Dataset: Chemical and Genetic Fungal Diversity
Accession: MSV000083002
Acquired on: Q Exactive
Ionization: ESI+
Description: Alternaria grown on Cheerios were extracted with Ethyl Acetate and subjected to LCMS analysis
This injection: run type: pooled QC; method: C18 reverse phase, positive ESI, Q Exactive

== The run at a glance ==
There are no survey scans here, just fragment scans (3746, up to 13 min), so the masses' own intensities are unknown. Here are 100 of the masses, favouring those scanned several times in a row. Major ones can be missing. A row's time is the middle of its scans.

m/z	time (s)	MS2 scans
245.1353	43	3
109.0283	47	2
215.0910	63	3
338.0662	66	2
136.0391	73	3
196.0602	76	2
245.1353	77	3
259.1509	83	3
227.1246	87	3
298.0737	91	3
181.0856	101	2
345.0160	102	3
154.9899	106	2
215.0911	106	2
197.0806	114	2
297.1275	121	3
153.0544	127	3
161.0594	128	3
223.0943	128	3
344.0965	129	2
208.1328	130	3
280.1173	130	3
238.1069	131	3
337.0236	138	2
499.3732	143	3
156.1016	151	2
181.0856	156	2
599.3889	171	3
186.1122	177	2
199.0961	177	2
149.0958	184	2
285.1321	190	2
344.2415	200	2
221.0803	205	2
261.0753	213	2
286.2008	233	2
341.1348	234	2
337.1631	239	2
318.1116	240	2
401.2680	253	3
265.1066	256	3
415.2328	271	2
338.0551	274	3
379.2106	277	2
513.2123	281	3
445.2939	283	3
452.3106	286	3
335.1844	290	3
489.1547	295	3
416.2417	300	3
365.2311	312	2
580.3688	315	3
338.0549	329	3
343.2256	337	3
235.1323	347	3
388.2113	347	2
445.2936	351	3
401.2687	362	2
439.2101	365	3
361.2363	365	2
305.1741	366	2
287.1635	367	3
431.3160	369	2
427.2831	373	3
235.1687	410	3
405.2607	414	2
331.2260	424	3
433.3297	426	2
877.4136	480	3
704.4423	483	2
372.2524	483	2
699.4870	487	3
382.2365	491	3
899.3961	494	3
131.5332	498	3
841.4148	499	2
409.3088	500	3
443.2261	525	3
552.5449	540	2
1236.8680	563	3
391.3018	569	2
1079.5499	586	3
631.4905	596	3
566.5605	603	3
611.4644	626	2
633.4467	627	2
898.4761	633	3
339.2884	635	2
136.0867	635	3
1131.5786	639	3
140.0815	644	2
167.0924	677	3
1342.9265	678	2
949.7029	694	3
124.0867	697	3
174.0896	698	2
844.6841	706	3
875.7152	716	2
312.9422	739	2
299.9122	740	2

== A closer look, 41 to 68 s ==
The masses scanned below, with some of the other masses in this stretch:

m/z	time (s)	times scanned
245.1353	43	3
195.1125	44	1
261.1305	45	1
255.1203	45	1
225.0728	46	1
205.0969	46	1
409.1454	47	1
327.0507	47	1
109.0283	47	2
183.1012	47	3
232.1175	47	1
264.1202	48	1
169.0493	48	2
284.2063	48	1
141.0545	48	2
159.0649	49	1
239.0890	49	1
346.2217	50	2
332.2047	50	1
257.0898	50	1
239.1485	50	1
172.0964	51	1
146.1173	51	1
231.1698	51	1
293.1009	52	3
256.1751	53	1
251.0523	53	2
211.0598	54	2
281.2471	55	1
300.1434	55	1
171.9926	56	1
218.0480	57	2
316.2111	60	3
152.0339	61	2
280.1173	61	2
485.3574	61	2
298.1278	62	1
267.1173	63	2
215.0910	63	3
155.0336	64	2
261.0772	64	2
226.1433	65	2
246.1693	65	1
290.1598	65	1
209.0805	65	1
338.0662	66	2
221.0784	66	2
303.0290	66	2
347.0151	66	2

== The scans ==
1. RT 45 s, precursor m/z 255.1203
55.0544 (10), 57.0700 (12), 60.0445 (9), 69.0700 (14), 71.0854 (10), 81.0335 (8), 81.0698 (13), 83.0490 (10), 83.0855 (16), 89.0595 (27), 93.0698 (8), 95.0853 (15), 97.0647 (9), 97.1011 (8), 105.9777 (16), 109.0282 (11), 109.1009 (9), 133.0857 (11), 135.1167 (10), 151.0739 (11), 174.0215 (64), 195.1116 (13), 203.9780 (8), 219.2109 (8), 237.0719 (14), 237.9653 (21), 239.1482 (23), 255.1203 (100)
Tentative composition C11H20NaO5+. The call may need more than this one scan. Estimated probability 0.77.

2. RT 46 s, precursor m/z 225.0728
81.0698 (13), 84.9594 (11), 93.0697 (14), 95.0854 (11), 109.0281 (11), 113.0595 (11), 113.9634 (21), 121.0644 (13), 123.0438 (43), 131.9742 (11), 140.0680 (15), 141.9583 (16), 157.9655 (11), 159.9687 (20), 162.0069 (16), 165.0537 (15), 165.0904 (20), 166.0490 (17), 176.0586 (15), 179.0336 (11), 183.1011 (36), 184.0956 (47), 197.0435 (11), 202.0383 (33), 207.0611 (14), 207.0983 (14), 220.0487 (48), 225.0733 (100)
The ion is C9H14NaO5+. Another ion of the same compound would help confirm this.

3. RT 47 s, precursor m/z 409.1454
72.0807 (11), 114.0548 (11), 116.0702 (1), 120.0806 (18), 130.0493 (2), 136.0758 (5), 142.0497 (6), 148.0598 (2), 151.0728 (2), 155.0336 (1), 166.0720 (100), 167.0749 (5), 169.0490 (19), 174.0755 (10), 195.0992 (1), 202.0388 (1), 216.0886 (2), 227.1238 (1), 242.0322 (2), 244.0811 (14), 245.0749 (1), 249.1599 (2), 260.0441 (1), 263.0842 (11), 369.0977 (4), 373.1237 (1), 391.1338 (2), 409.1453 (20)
Candidate ion formulas, none certain: C16H21N6O7+, score 0.26. Small ions: 166.0720 C6H8N5O+, 142.0497 C6H8NO3+, 120.0806 C8H10N+, 114.0548 C5H8NO2+, 72.0807 C4H10N+.

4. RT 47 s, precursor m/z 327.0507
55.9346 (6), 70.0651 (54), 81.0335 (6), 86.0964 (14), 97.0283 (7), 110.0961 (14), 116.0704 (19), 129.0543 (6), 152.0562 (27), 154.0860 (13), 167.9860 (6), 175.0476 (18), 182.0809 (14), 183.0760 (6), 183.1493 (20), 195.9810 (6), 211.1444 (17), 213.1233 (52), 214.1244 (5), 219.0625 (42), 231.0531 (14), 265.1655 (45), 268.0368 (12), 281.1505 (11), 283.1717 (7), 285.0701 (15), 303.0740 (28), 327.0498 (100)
Small ions: 116.0704 C5H10NO2+, 110.0961 C7H12N+, 97.0283 C5H5O2+, 86.0964 C5H12N+, 70.0651 C4H8N+.

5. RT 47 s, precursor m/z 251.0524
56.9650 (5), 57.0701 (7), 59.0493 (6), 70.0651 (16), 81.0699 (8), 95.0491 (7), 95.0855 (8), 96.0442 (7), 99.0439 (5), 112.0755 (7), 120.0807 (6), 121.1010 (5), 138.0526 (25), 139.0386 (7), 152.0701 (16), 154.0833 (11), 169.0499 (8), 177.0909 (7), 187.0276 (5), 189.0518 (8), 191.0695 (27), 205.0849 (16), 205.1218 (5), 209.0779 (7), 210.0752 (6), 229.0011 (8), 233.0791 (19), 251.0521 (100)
Small ions: 139.0386 C7H7O3+, 95.0855 C7H11+, 81.0699 C6H9+, 70.0651 C4H8N+, 57.0701 C4H9+.

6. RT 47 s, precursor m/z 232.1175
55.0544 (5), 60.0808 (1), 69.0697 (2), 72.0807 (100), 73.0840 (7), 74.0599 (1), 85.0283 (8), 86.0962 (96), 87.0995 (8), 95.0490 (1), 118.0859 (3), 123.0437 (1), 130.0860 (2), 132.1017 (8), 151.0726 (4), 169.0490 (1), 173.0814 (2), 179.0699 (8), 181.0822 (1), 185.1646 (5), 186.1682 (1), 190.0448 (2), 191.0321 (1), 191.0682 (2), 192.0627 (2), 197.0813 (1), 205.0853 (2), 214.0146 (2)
Peaks explained: 132.1017 C6H14NO2+, 86.0962 C5H12N+, 72.0807 C4H10N+. Likely formula C10H17NO5 ([M+H]+, ion C10H18NO5+). Estimated probability 0.83.

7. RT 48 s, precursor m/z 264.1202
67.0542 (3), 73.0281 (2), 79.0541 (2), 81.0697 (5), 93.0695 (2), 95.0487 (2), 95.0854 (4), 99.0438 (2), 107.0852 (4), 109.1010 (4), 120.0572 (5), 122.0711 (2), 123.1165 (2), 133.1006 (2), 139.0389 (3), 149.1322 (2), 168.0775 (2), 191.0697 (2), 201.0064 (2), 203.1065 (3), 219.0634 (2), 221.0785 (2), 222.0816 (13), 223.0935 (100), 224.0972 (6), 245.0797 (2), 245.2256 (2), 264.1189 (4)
Assigned ions: 223.0935 C10H16NaO4+, 95.0854 C7H11+, 81.0697 C6H9+. Tentative composition C12H19NNaO4+. Estimated probability 0.51.

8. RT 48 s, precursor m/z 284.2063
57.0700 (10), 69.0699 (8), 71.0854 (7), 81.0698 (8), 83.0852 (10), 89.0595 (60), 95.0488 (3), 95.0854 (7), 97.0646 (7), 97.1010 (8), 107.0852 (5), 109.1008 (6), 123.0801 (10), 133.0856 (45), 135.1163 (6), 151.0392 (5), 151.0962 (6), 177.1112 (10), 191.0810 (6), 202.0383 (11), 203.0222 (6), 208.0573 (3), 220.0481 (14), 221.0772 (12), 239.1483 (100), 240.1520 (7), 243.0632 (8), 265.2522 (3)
Likely formula C12H26O6 ([M+NH4]+, ion C12H30NO6+). Estimated probability 0.85. Class: Organooxygen compounds. A better scan would help confirm this.
Structure candidates for C12H26O6 [M+NH4]+, most likely first:
0.49 3,6,9,12,15-Pentaoxaheptadecan-1-ol, CCOCCOCCOCCOCCOCCO
0.51 not listed

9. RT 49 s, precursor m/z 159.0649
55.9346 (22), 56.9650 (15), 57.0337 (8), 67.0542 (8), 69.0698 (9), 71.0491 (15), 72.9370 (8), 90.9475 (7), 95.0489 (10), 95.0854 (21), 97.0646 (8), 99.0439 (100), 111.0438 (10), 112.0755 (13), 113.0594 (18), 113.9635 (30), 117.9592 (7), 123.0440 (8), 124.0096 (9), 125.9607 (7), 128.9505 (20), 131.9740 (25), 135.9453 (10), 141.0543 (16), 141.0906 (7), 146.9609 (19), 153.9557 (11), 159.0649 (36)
Peaks explained: 141.0543 C7H9O3+, 113.0594 C6H9O2+, 99.0439 C5H7O2+, 71.0491 C4H7O+. Likely formula C7H10O4 ([M+H]+, ion C7H11O4+).

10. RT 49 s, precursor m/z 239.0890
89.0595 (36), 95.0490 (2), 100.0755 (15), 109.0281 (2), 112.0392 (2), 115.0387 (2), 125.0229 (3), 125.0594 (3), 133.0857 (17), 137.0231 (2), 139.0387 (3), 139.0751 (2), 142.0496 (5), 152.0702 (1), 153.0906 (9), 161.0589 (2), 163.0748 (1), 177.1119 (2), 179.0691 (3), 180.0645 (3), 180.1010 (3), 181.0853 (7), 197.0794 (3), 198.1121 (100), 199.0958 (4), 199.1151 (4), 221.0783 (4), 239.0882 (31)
Tentative composition C10H16NaO5+. Another ion of the same compound would help confirm this. Much of the strong signal is not assigned to this ion.

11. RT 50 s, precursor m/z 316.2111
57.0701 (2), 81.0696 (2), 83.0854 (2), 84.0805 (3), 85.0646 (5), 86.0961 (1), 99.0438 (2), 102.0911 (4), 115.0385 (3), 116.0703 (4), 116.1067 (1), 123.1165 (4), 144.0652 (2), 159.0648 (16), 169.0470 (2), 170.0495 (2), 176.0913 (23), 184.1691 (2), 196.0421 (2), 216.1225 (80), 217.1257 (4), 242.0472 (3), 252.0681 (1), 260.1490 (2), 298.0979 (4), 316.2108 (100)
Assigned ions: 216.1225 C10H18NO4+, 176.0913 C7H14NO4+, 159.0648 C7H11O4+, 85.0646 C5H9O+. Tentatively COC(=O)CCC(=O)OCCN1C(C)(C)CC(O)CC1(C)C (C16H29NO5, [M+H]+). Estimated probability 0.65.
Structure candidates for C16H29NO5 [M+H]+, most likely first:
0.65 COC(=O)CCC(=O)OCCN1C(C)(C)CC(O)CC1(C)C
0.06 C=C(CC(=O)OC)OOCCN1C(C)(C)CC(O)CC1(C)C
0.03 COC(=O)CCC(=O)OCCN1C(C)(C)CCC(O)C1(C)C
0.26 not listed

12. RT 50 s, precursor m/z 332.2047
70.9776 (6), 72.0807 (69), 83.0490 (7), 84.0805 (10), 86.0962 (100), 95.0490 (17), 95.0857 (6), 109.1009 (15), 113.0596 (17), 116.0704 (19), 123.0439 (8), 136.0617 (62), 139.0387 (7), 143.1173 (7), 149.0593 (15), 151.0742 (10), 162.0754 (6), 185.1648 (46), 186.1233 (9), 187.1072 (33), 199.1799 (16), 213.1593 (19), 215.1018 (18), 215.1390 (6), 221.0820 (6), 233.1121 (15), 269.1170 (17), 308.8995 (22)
Tentative composition C16H30NO6+. A better scan would help confirm this. Estimated probability 0.75.

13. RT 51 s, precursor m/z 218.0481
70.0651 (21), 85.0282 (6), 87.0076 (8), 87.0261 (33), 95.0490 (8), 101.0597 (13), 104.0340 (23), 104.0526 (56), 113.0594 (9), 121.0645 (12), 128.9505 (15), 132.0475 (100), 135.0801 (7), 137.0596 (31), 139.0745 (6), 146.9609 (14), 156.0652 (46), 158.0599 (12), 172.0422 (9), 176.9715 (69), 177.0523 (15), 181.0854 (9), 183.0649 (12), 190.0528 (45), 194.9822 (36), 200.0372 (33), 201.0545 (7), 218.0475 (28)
Assigned ions: 200.0372 C8H10NO3S+, 190.0528 C7H12NO3S+, 156.0652 C7H10NO3+, 132.0475 C5H10NOS+, 104.0526 C4H10NS+, 87.0261 C4H7S+. Tentative composition C8H12NO4S+. Estimated probability 0.78.

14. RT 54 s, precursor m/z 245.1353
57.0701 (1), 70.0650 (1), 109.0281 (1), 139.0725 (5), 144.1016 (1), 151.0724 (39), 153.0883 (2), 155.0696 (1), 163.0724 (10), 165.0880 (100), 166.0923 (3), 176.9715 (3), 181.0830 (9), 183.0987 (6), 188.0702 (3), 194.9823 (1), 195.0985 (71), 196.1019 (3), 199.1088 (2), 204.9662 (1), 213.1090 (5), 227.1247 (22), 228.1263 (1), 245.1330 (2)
Fragment formulas: 227.1247 C8H15N6O2+, 195.0985 C7H11N6O+, 183.0987 C6H11N6O+, 181.0830 C6H9N6O+, 165.0880 C6H9N6+, 163.0724 C6H7N6+. Likely formula C8H16N6O3 ([M+H]+, ion C8H17N6O3+). Estimated probability 0.70.

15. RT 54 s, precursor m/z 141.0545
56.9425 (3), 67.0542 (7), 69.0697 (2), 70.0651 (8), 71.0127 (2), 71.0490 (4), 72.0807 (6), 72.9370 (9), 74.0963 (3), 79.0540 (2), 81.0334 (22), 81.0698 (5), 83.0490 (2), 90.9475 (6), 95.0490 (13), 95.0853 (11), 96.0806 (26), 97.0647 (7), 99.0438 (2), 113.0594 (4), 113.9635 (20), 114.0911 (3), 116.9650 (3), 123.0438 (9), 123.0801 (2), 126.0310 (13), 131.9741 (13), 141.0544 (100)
Neutral losses: H2O to 123.0438, CO2 to 97.0647, CH2O2 to 95.0490, C2H4O2 to 81.0334. Small ions: 123.0438 C7H7O2+, 97.0647 C6H9O+, 95.0490 C6H7O+, 81.0334 C5H5O+, 67.0542 C5H7+.

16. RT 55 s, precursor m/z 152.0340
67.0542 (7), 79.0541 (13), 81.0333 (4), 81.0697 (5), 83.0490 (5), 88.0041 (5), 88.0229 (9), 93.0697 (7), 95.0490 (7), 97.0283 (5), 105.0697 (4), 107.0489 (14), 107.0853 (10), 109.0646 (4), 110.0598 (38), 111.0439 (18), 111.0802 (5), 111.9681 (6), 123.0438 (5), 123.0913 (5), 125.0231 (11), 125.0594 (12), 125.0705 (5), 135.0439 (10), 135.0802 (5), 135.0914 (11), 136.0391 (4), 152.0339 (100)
Neutral losses: HCN to 125.0231. Small ions: 125.0231 C6H5O3+, 97.0283 C5H5O2+, 81.0333 C5H5O+.

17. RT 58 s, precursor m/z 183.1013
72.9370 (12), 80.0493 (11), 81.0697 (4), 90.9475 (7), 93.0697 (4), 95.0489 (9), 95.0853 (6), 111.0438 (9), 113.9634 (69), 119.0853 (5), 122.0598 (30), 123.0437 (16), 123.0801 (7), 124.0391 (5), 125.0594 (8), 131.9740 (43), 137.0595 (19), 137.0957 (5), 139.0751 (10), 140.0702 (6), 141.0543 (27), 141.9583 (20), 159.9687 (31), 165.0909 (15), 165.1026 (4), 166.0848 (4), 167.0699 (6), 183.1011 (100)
Assigned product ions: 165.0909 C10H13O2+, 141.0543 C7H9O3+, 139.0751 C8H11O2+, 137.0595 C8H9O2+, 123.0437 C7H7O2+, 95.0489 C6H7O+. Likely formula C10H14O3 ([M+H]+, ion C10H15O3+). Much of the strong signal is not assigned to this ion.

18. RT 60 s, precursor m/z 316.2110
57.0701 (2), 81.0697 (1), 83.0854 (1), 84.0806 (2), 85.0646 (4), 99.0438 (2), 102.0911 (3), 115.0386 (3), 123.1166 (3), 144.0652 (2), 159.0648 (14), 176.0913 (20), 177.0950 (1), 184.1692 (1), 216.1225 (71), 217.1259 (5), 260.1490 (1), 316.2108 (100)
Assigned product ions: 216.1225 C10H18NO4+, 176.0913 C7H14NO4+, 159.0648 C7H11O4+, 85.0646 C5H9O+. Tentatively COC(=O)CCC(=O)OCCN1C(C)(C)CC(O)CC1(C)C (C16H29NO5, [M+H]+). Estimated probability 0.66.
Structure candidates for C16H29NO5 [M+H]+, most likely first:
0.66 COC(=O)CCC(=O)OCCN1C(C)(C)CC(O)CC1(C)C
0.06 C=C(CC(=O)OC)OOCCN1C(C)(C)CC(O)CC1(C)C
0.03 COC(=O)CCC(=O)OCCN1C(C)(C)CCC(O)C1(C)C
0.25 not listed

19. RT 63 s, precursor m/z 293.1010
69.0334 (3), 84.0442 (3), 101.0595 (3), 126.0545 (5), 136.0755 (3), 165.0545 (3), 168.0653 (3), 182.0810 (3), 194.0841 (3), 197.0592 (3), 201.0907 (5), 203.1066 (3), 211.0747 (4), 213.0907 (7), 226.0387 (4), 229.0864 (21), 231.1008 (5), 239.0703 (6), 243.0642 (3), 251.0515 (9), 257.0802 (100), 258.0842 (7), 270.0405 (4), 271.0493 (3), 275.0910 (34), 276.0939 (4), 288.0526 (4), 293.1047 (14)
Assigned product ions: 275.0910 C15H15O5+, 257.0802 C15H13O4+, 239.0703 C15H11O3+, 229.0864 C14H13O3+, 213.0907 C14H13O2+, 201.0907 C13H13O2+. Likely Altenuene, COc1cc(O)c2c(c1)C1=CC(O)C(O)CC1(C)OC2=O (C15H16O6, [M+H]+). Estimated probability 0.90.
Structure candidates for C15H16O6 [M+H]+, most likely first:
0.90 Altenuene, COc1cc(O)c2c(c1)C1=CC(O)C(O)CC1(C)OC2=O
0.10 not listed

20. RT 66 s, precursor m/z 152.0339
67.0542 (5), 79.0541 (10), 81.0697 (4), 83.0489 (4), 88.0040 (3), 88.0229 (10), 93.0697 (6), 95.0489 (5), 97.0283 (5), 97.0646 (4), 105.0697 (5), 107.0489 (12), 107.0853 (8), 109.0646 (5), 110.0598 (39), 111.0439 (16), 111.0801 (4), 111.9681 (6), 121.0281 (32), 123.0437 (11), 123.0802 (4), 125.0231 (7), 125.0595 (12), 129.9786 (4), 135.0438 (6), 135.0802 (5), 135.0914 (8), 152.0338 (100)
Neutral losses: HCN to 125.0231. Small ions: 125.0231 C6H5O3+, 97.0283 C5H5O2+.

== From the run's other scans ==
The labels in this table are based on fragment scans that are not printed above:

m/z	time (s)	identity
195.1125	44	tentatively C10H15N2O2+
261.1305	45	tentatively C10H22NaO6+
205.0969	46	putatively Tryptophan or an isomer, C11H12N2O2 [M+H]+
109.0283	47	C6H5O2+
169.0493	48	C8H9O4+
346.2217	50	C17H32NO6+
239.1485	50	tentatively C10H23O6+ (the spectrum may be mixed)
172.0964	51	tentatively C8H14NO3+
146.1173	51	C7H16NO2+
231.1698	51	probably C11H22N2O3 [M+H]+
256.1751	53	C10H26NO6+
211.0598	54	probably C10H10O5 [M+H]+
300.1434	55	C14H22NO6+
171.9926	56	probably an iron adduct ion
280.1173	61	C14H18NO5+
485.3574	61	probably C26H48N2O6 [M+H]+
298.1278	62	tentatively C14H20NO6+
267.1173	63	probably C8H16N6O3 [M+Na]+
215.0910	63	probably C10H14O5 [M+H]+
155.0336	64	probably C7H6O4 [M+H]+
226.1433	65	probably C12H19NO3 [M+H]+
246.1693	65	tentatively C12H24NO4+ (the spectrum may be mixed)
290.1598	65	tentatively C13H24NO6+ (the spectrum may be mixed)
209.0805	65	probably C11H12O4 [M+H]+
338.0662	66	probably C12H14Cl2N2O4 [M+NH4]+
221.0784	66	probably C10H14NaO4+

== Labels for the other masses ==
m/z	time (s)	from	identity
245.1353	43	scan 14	probably C8H16N6O3 [M+H]+
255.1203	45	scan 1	tentatively C11H20NaO5+
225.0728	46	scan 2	probably C9H14NaO5+
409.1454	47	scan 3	no label
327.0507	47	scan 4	no label
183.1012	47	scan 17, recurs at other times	probably C10H14O3 [M+H]+ (the spectrum may be mixed) (perhaps background, or a peak's tail)
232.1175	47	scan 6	probably C10H17NO5 [M+H]+
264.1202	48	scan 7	tentatively C12H19NNaO4+
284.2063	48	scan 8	probably C12H26O6 [M+NH4]+
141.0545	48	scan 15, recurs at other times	no label (perhaps background, or a peak's tail)
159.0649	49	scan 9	probably C7H10O4 [M+H]+
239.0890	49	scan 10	tentatively C10H16NaO5+ (the spectrum may be mixed)
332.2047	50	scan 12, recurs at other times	tentatively C16H30NO6+ (perhaps background, or a peak's tail)
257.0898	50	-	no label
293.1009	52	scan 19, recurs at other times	likely Altenuene, C15H16O6 [M+H]+ (perhaps background, or a peak's tail)
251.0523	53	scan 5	no label
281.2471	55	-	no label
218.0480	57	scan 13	tentatively C8H12NO4S+
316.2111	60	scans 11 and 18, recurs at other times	tentatively COC(=O)CCC(=O)OCCN1C(C)(C)CC(O)CC1(C)C, C16H29NO5 [M+H]+, usually a lab contaminant (perhaps background, or a peak's tail)
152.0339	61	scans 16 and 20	no label
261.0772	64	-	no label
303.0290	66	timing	probably [M+H-H2O]+ of the molecule that gives 338.0662 (C12H14Cl2N2O4)
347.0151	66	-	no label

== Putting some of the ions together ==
- At 66 s, 2 masses probably come from one molecule, C12H14Cl2N2O4: 338.0662 [M+NH4]+ and 303.0290 [M+H-H2O]+.